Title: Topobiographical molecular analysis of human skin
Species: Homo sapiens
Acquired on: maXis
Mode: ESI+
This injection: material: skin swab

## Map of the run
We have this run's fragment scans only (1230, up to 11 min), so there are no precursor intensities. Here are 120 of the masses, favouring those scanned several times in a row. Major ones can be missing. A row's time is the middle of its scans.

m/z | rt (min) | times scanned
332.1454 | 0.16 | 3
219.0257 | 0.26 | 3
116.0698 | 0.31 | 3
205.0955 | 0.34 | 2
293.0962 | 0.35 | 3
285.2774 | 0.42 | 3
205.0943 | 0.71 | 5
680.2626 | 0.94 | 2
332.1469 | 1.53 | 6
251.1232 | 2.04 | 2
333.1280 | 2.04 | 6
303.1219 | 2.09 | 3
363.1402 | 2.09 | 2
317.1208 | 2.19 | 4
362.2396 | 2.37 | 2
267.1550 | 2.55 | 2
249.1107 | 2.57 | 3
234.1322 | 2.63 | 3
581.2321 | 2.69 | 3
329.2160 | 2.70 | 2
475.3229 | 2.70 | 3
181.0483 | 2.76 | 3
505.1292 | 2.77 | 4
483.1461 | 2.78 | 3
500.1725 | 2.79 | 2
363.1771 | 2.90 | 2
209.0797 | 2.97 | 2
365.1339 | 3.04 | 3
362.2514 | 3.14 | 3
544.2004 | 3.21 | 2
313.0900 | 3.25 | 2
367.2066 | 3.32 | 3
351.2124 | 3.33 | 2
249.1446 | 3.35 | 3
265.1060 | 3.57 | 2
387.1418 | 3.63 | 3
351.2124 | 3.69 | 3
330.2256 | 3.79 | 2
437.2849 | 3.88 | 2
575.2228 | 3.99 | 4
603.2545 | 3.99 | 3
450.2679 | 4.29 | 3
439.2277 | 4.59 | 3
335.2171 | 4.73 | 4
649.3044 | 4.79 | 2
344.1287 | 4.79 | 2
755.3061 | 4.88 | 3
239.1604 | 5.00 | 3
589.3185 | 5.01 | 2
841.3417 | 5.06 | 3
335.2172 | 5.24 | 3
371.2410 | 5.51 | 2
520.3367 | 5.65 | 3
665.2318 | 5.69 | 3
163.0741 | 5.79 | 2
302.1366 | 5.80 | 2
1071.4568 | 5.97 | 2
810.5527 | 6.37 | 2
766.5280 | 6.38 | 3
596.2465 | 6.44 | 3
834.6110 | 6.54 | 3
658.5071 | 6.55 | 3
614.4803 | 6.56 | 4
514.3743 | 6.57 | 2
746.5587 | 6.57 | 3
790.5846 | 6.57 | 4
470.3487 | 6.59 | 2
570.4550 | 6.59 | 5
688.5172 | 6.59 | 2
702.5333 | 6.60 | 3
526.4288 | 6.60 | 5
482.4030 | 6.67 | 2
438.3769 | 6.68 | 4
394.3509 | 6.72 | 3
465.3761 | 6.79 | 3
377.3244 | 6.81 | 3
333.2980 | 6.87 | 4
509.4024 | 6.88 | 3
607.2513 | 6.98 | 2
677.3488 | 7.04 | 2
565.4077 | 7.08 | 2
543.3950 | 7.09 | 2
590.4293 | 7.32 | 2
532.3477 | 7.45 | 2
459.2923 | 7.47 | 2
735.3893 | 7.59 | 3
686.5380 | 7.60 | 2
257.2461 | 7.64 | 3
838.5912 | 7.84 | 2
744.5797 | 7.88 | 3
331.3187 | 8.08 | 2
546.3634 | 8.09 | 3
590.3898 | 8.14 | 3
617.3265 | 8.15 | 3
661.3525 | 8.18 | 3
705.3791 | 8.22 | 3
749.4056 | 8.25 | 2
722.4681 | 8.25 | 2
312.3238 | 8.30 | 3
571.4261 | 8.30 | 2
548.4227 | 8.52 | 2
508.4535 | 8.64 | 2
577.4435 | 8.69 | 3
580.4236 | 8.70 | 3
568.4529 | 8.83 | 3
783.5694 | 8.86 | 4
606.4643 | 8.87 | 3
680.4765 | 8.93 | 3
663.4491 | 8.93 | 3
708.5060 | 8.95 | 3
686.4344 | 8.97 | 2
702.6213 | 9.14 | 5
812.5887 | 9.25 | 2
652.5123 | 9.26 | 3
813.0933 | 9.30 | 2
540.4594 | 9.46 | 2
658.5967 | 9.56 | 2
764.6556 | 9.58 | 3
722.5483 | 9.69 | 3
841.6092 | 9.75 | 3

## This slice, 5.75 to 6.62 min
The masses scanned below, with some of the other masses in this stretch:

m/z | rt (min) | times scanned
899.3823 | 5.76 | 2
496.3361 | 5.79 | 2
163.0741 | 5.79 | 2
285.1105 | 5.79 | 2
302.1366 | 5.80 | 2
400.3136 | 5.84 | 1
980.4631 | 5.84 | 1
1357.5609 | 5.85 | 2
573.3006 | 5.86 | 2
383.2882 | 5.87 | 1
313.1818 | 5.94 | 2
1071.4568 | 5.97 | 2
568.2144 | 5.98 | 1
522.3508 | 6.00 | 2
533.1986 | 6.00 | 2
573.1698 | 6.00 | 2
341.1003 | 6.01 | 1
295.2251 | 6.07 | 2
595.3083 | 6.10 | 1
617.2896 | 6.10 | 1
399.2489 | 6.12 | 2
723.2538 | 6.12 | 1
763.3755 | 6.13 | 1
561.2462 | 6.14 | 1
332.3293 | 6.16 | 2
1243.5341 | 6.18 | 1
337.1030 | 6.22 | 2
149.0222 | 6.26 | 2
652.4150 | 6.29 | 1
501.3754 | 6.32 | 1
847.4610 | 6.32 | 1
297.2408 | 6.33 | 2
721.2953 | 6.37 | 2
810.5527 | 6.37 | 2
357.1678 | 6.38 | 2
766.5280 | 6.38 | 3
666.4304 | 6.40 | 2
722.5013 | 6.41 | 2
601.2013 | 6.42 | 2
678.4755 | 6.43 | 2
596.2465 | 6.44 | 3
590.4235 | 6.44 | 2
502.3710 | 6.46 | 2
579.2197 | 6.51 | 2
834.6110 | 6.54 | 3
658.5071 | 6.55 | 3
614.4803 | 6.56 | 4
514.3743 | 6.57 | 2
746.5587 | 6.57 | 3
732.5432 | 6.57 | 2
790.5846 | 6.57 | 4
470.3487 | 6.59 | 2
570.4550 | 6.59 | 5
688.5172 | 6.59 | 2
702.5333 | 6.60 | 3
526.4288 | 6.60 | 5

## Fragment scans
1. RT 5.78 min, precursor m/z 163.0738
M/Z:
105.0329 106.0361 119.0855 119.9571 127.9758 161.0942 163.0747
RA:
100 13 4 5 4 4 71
Best ion formula, uncertain: C10H11O2+.
Candidates for C10H10O2 [M+H]+, with the chance of each:
  Allyl benzoate, C=CCOC(=O)c1ccccc1: 0.32
  Benzoylacetone, CC(=O)CC(=O)c1ccccc1: 0.03
  not listed: 0.65
Peaks:
  105.0329: C7H5O+ loss of C3H6O
  163.0747: C10H11O2+ (precursor)

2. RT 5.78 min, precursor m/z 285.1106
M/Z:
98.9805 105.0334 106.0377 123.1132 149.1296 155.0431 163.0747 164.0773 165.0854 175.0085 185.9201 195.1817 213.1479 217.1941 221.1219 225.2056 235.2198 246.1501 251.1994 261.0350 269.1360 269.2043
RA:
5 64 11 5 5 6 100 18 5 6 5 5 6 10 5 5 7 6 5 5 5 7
[M+H]+ of C17H16O4; best candidate, uncertain: CC(COC(=O)c1ccccc1)OC(=O)c1ccccc1.
Candidates for C17H16O4 [M+H]+, with the chance of each:
  CC(COC(=O)c1ccccc1)OC(=O)c1ccccc1: 0.65
  3-benzoyloxypropyl benzoate, O=C(OCCCOC(=O)c1ccccc1)c1ccccc1: 0.14
  not listed: 0.21
Peaks:
  105.0334: C7H5O+
  163.0747: C10H11O2+

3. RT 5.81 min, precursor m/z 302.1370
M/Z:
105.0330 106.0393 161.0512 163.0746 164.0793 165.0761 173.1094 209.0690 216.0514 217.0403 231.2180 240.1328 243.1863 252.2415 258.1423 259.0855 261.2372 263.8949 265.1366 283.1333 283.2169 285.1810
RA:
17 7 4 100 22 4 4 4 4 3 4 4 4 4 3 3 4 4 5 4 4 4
Comes out with scan 2, and together they fit one molecule, C17H16O4, as [M+H]+ there and [M+NH4]+ here. So this ion is probably C17H20NO4+.
Peaks:
  105.0330: C7H5O+
  163.0746: C10H11O2+

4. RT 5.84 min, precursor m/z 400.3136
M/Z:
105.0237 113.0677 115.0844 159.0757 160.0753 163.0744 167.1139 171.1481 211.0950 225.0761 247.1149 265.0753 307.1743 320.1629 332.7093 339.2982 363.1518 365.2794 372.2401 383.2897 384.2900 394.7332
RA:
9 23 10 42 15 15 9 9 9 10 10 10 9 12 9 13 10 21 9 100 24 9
Best ion formula, uncertain: C21H42N3O4+. This ion alone may not settle the call.
Peaks:
  115.0844: C5H11N2O+
  159.0757: C6H11N2O3+
  160.0753: C10H10NO+
  163.0744: C10H11O2+
  171.1481: C9H19N2O+
  211.0950: C11H15O4+
  339.2982: C20H39N2O2+ loss of CH3NO2
  365.2794: C21H37N2O3+ loss of H2O + NH3
  383.2897: C21H39N2O4+ loss of NH3

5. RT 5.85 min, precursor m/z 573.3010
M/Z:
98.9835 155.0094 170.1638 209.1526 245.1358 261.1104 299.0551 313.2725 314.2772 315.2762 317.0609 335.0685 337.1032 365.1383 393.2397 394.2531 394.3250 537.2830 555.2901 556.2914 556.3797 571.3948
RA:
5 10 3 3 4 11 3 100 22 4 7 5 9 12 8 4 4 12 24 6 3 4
A weak lead: LPI 16:0, C25H49O12P, [M+H]+.
Peaks:
  98.9835: H4O4P+
  155.0094: C3H8O5P+
  313.2725: C19H37O3+
  317.0609: C9H18O10P+
  335.0685: C9H20O11P+
  393.2397: C19H38O6P+
  537.2830: C25H46O10P+ loss of 2 H2O
  555.2901: C25H48O11P+ loss of H2O

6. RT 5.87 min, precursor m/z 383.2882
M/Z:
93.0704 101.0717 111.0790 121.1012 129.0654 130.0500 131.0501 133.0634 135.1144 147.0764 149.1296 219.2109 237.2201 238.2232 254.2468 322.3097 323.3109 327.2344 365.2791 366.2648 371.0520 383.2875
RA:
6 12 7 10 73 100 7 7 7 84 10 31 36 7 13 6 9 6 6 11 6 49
C21H39N2O4+; most likely C21H38N2O4 as [M+H]+. No structure assigned.
Peaks:
  93.0704: C7H9+
  101.0717: C4H9N2O+
  111.0790: C7H11O+
  121.1012: C9H13+
  129.0654: C5H9N2O2+
  130.0500: C5H8NO3+
  131.0501: C9H7O+
  133.0634: C9H9O+
  135.1144: C10H15+
  147.0764: C5H11N2O3+
  219.2109: C16H27+
  237.2201: C16H29O+
  254.2468: C16H32NO+
  365.2791: C21H37N2O3+ loss of H2O
  366.2648: C21H36NO4+ loss of NH3
  383.2875: C21H39N2O4+ (precursor)

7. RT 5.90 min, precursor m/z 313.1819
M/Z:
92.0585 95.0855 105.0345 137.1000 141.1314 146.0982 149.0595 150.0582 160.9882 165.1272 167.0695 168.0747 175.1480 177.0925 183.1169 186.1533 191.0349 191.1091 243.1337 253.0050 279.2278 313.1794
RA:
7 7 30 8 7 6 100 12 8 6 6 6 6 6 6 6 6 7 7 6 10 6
Best ion formula, uncertain: C20H25O3+.
Peaks:
  95.0855: C7H11+
  105.0345: C7H5O+
  149.0595: C9H9O2+
  165.1272: C11H17O+
  167.0695: C9H11O3+
  175.1480: C13H19+
  183.1169: C14H15+
  243.1337: C16H19O2+ loss of C4H6O
  313.1794: C20H25O3+ (precursor)

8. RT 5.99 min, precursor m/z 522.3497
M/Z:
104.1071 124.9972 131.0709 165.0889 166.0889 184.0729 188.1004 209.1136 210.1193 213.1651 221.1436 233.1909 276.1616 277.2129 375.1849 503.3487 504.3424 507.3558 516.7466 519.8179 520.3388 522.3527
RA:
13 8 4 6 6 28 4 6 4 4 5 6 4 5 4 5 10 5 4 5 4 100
Best ion formula, uncertain: C26H53NO7P+. A better scan would help confirm this.
Peaks:
  104.1071: C5H14NO+
  131.0709: C6H11O3+
  165.0889: C10H13O2+
  209.1136: C12H17O3+
  213.1651: C16H21+
  233.1909: C16H25O+
  277.2129: C18H29O2+
  504.3424: C26H51NO6P+ loss of H2O
  522.3527: C26H53NO7P+ (precursor)

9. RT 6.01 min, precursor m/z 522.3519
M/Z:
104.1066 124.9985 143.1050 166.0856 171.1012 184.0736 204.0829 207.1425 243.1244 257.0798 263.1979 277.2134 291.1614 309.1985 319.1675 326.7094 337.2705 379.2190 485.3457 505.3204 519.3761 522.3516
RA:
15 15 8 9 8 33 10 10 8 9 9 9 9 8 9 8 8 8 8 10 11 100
Best ion formula, uncertain: C26H53NO7P+. A better scan would help confirm this.

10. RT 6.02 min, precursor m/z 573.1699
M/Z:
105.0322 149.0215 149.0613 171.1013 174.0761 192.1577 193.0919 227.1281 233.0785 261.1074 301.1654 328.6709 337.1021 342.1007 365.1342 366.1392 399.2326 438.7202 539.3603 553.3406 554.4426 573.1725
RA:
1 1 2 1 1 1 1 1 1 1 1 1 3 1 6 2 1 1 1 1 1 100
C30H30NaO10+; most likely C30H30O10 as [M+Na]+. No structure assigned. This ion alone may not settle the call.
Peaks:
  171.1013: C9H15O3+
  227.1281: C12H19O4+
  261.1074: C13H18NaO4+
  573.1725: C30H30NaO10+ (precursor)

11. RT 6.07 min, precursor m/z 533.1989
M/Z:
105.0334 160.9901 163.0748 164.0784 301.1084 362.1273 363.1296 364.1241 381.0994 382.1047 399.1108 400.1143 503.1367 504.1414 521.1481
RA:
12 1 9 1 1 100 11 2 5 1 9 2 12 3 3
Best ion formula, uncertain: C26H26FN8O4+. A better scan would help confirm this.
Candidates for C26H25FN8O4 [M+H]+, with the chance of each:
  C#CCN(Cc1cc2c(=O)[nH]c(C)nc2cc1C)c1ccc(C(=O)NC(CCc2nn[nH]n2)C(=O)O)c(F)c1: 0.43
  not listed: 0.57

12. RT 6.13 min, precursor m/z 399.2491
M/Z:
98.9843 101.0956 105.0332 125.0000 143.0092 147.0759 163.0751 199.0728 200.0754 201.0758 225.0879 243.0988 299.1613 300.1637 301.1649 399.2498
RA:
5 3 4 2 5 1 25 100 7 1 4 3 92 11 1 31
Likely Tri(butoxyethyl)phosphate, CCCCOCCOP(=O)(OCCOCCCC)OCCOCCCC (C18H39O7P, [M+H]+).
Candidates for C18H39O7P [M+H]+, with the chance of each:
  Tri(butoxyethyl)phosphate, CCCCOCCOP(=O)(OCCOCCCC)OCCOCCCC: 0.89
  not listed: 0.11
Peaks:
  98.9843: H4O4P+
  105.0332: C7H5O+
  143.0092: C2H8O5P+
  163.0751: C10H11O2+
  299.1613: C12H28O6P+ (piece *OP(=O)(OCCOCCCC)OCCOCCCC)
  399.2498: C18H40O7P+ (precursor)

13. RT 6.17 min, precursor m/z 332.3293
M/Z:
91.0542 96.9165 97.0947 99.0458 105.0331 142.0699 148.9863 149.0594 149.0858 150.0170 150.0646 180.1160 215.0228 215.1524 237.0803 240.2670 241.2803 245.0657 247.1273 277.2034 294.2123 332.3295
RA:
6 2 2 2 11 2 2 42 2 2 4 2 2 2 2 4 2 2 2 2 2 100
Best ion formula, uncertain: C23H42N+.

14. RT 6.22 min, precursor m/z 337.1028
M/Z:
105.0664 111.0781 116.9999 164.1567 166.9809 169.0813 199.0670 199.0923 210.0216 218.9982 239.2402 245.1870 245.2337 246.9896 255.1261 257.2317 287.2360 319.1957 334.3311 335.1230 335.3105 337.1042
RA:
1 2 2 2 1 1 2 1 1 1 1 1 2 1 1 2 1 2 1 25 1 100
Best ion formula, uncertain: C18H18NaO5+. This ion alone may not settle the call.

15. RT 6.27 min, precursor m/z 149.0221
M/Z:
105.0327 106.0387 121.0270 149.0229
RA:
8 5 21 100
Best ion formula, uncertain: C8H5O3+.
Peaks:
  105.0327: C7H5O+ loss of CO2
  121.0270: C7H5O2+ loss of CO
  149.0229: C8H5O3+ (precursor)

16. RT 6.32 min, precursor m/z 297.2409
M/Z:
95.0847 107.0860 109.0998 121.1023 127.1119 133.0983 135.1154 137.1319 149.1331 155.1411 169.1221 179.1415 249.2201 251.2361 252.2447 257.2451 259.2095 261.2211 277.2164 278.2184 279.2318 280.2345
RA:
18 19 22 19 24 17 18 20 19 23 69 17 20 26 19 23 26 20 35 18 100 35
Best ion formula, uncertain: C18H33O3+.
Peaks:
  95.0847: C7H11+
  107.0860: C8H11+
  109.0998: C8H13+
  121.1023: C9H13+
  127.1119: C8H15O+
  135.1154: C10H15+
  137.1319: C10H17+
  149.1331: C11H17+
  155.1411: C10H19O+
  169.1221: C10H17O2+
  179.1415: C12H19O+
  249.2201: C17H29O+ loss of CH4O2
  251.2361: C17H31O+ loss of CH2O2
  261.2211: C18H29O+ loss of 2 H2O
  279.2318: C18H31O2+ loss of H2O

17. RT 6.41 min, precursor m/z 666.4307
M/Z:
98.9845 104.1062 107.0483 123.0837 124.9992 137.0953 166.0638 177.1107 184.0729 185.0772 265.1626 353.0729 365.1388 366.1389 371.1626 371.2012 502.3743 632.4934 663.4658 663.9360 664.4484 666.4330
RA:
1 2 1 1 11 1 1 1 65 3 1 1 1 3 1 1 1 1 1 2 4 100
Likely the lipid PC 25:1;O2 (C33H64NO10P, [M+H]+).
Peaks:
  124.9992: C2H6O4P+
  666.4330: C33H65NO10P+ (precursor)

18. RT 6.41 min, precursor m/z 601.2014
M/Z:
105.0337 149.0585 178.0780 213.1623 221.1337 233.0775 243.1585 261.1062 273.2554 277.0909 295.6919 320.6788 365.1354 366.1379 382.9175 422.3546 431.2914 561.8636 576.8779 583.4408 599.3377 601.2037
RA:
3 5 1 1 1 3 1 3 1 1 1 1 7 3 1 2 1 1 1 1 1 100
Best ion formula, uncertain: C32H34NaO10+. This ion alone may not settle the call.
Peaks:
  105.0337: C7H5O+
  149.0585: C9H9O2+
  221.1337: C17H17+
  243.1585: C13H23O4+
  261.1062: C13H18NaO4+
  601.2037: C32H34NaO10+ (precursor)

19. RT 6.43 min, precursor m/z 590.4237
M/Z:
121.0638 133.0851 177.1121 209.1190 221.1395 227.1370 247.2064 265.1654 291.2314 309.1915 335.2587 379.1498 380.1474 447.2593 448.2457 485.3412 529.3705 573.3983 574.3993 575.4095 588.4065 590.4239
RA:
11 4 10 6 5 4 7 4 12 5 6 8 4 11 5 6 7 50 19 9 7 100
C31H60NO9+; most likely C31H56O9 as [M+NH4]+. No structure assigned. A better scan would help confirm this.
Candidates for C31H56O9 [M+NH4]+, with the chance of each:
  CCCCCCCCCc1ccc(OCCOCCOCCOCCOCCOCCOCCOCCO)cc1: 0.42
  CCCCCCC(C)(C)c1ccc(OCCOCCOCCOCCOCCOCCOCCOCCO)cc1: 0.03
  not listed: 0.55
Peaks:
  121.0638: C8H9O+
  247.2064: C17H27O+
  291.2314: C19H31O2+
  447.2593: C22H39O9+
  485.3412: C27H49O7+
  529.3705: C29H53O8+ loss of C2H7NO
  573.3983: C31H57O9+ loss of NH3
  590.4239: C31H60NO9+ (precursor)

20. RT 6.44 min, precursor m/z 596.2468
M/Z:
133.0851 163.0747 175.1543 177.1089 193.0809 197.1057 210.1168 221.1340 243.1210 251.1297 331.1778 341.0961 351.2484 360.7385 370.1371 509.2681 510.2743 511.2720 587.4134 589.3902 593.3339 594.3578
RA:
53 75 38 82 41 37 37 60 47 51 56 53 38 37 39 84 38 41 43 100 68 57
Best ion formula, uncertain: C32H38NO10+. A better scan would help confirm this.

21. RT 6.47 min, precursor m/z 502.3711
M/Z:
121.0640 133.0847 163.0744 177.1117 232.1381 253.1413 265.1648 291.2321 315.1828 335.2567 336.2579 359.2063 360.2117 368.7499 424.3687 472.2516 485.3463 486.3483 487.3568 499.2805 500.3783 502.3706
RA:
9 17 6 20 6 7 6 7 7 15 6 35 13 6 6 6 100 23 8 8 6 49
C27H52NO7+; most likely C27H48O7 as [M+NH4]+. No structure assigned. A better scan would help confirm this.
Candidates for C27H48O7 [M+NH4]+, with the chance of each:
  CCCCCCC(C)(C)c1ccc(OCCOCCOCCOCCOCCOCCO)cc1: 0.13
  CCCCCCCCCc1ccc(OCCOCCOCCOCCOCCOCCO)cc1: 0.03
  not listed: 0.84
Peaks:
  121.0640: C8H9O+
  163.0744: C10H11O2+
  253.1413: C14H21O4+
  265.1648: C12H25O6+
  359.2063: C18H31O7+
  485.3463: C27H49O7+ loss of NH3
  502.3706: C27H52NO7+ (precursor)

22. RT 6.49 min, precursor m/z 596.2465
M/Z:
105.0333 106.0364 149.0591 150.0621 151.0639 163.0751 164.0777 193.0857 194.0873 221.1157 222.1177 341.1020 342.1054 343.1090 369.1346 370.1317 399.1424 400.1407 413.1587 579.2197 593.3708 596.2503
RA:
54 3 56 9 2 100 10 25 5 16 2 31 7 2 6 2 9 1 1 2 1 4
C32H38NO10+; most likely C32H34O10 as [M+NH4]+. No structure assigned.
Peaks:
  105.0333: C7H5O+
  149.0591: C9H9O2+
  163.0751: C10H11O2+
  193.0857: C11H13O3+
  221.1157: C13H17O3+
  341.1020: C19H17O6+
  399.1424: C22H23O7+
  596.2503: C32H38NO10+ (precursor)

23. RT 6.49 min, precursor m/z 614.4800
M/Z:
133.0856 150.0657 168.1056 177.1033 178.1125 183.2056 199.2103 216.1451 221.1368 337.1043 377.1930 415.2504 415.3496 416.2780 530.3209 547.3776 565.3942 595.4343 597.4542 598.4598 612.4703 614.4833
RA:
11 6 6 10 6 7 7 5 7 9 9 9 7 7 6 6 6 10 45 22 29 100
Composition C31H68NO10+; not identified further. A better scan would help confirm this.

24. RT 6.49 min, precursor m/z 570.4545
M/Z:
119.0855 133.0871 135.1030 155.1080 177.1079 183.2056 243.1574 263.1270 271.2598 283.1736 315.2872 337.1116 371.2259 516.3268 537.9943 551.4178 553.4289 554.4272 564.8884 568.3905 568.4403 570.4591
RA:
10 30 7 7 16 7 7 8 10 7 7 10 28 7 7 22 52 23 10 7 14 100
Best ion formula, uncertain: C29H64NO9+. A better scan would help confirm this.

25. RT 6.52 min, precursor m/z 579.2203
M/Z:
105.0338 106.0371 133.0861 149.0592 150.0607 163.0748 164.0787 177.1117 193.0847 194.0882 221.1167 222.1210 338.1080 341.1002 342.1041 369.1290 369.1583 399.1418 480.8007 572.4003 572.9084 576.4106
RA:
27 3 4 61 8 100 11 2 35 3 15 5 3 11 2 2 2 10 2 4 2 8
Appears at about the same time as scan 22, and together they fit one molecule, C32H34O10, as [M+NH4]+ there and [M+H]+ here. The ion is then C32H35O10+.
Peaks:
  105.0338: C7H5O+
  149.0592: C9H9O2+
  163.0748: C10H11O2+
  193.0847: C11H13O3+
  221.1167: C13H17O3+
  341.1002: C19H17O6+
  399.1418: C22H23O7+

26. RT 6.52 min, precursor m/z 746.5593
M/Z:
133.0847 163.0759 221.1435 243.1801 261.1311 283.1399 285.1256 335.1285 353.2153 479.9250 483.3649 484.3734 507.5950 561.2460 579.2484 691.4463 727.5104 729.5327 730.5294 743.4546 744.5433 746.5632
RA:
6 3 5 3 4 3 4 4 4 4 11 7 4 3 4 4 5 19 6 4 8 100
Best ion formula, uncertain: C37H80NO13+. A better scan would help confirm this.

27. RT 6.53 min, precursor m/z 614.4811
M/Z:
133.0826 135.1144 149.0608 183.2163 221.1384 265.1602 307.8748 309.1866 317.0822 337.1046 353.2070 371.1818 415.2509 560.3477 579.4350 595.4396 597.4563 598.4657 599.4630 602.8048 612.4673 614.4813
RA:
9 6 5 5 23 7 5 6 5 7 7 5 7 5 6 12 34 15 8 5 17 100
Composition C31H68NO10+; not identified further. A better scan would help confirm this.

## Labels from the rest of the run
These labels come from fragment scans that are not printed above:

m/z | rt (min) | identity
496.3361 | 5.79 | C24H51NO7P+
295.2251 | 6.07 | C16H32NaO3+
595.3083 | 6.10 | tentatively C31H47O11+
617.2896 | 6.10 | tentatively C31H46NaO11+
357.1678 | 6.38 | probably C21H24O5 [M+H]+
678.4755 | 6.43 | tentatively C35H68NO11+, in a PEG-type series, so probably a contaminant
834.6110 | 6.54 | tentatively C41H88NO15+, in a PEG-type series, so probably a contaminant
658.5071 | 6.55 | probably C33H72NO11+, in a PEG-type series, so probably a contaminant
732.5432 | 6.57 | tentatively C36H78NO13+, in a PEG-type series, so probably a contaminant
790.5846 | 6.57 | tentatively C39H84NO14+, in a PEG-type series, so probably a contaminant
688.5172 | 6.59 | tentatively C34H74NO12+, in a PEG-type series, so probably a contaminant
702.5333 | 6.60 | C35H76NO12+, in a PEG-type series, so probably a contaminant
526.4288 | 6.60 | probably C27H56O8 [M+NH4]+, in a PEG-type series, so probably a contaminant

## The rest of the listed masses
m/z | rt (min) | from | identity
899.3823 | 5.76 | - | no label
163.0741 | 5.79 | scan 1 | tentatively C10H11O2+
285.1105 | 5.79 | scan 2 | tentatively CC(COC(=O)c1ccccc1)OC(=O)c1ccccc1, C17H16O4 [M+H]+, usually a lab contaminant
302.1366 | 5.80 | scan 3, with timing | probably [M+NH4]+ of the molecule that gives 285.1105 (tentatively CC(COC(=O)c1ccccc1)OC(=O)c1ccccc1), usually a lab contaminant
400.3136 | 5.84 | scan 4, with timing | probably [M+NH4]+ of the molecule that gives 383.2882 (C21H38N2O4)
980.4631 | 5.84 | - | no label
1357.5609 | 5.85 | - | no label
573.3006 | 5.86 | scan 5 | tentatively LPI 16:0, C25H49O12P [M+H]+
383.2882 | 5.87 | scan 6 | probably C21H38N2O4 [M+H]+
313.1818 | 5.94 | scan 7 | tentatively C20H25O3+
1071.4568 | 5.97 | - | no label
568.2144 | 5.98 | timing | probably [M+NH4]+ of the molecule that gives 573.1698 (C30H30O10)
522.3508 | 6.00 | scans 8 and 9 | tentatively C26H53NO7P+
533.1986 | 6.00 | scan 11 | tentatively C26H26FN8O4+
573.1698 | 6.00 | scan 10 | probably C30H30O10 [M+Na]+
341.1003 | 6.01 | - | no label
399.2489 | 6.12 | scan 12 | likely Tri(butoxyethyl)phosphate, C18H39O7P [M+H]+, usually a lab contaminant
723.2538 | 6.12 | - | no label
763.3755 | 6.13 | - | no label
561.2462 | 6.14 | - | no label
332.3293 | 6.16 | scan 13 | tentatively C23H42N+
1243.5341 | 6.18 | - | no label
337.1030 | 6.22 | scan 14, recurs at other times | tentatively C18H18NaO5+ (perhaps background, or a peak's tail)
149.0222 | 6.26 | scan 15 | tentatively C8H5O3+
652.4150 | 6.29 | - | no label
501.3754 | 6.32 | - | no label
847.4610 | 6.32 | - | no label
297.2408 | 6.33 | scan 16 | tentatively C18H33O3+
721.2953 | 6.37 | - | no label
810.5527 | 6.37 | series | probably a PEG-type polymer or detergent, one of a series with steps of C2H4O
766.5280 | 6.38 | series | probably a PEG-type polymer or detergent, one of a series with steps of C2H4O
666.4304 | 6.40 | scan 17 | likely PC 25:1;O2, C33H64NO10P [M+H]+
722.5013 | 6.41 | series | probably a PEG-type polymer or detergent, one of a series with steps of C2H4O
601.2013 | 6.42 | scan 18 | tentatively C32H34NaO10+
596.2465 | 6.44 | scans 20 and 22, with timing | probably [M+NH4]+ of the molecule that gives 579.2197 (C32H34O10)
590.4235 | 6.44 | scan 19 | probably C31H56O9 [M+NH4]+, in a PEG-type series, so probably a contaminant
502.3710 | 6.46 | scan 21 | probably C27H48O7 [M+NH4]+, in a PEG-type series, so probably a contaminant
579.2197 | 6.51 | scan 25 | probably C32H34O10 [M+H]+
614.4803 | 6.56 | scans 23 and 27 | probably C31H68NO10+, in a PEG-type series, so probably a contaminant
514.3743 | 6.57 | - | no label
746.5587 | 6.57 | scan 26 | tentatively C37H80NO13+, in a PEG-type series, so probably a contaminant
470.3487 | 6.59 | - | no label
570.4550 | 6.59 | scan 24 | tentatively C29H64NO9+, in a PEG-type series, so probably a contaminant

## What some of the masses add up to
- At 5.79 min, 2 masses probably come from one molecule, tentatively CC(COC(=O)c1ccccc1)OC(=O)c1ccccc1 (C17H16O4), usually a lab contaminant: 285.1105 [M+H]+ and 302.1366 [M+NH4]+.
- At 5.87 min, 2 masses probably come from one molecule, C21H38N2O4: 383.2882 [M+H]+ and 400.3136 [M+NH4]+.
- At 6.00 min, 2 masses probably come from one molecule, C30H30O10: 573.1698 [M+Na]+ and 568.2144 [M+NH4]+.
- At 6.51 min, 2 masses probably come from one molecule, C32H34O10: 579.2197 [M+H]+ and 596.2465 [M+NH4]+.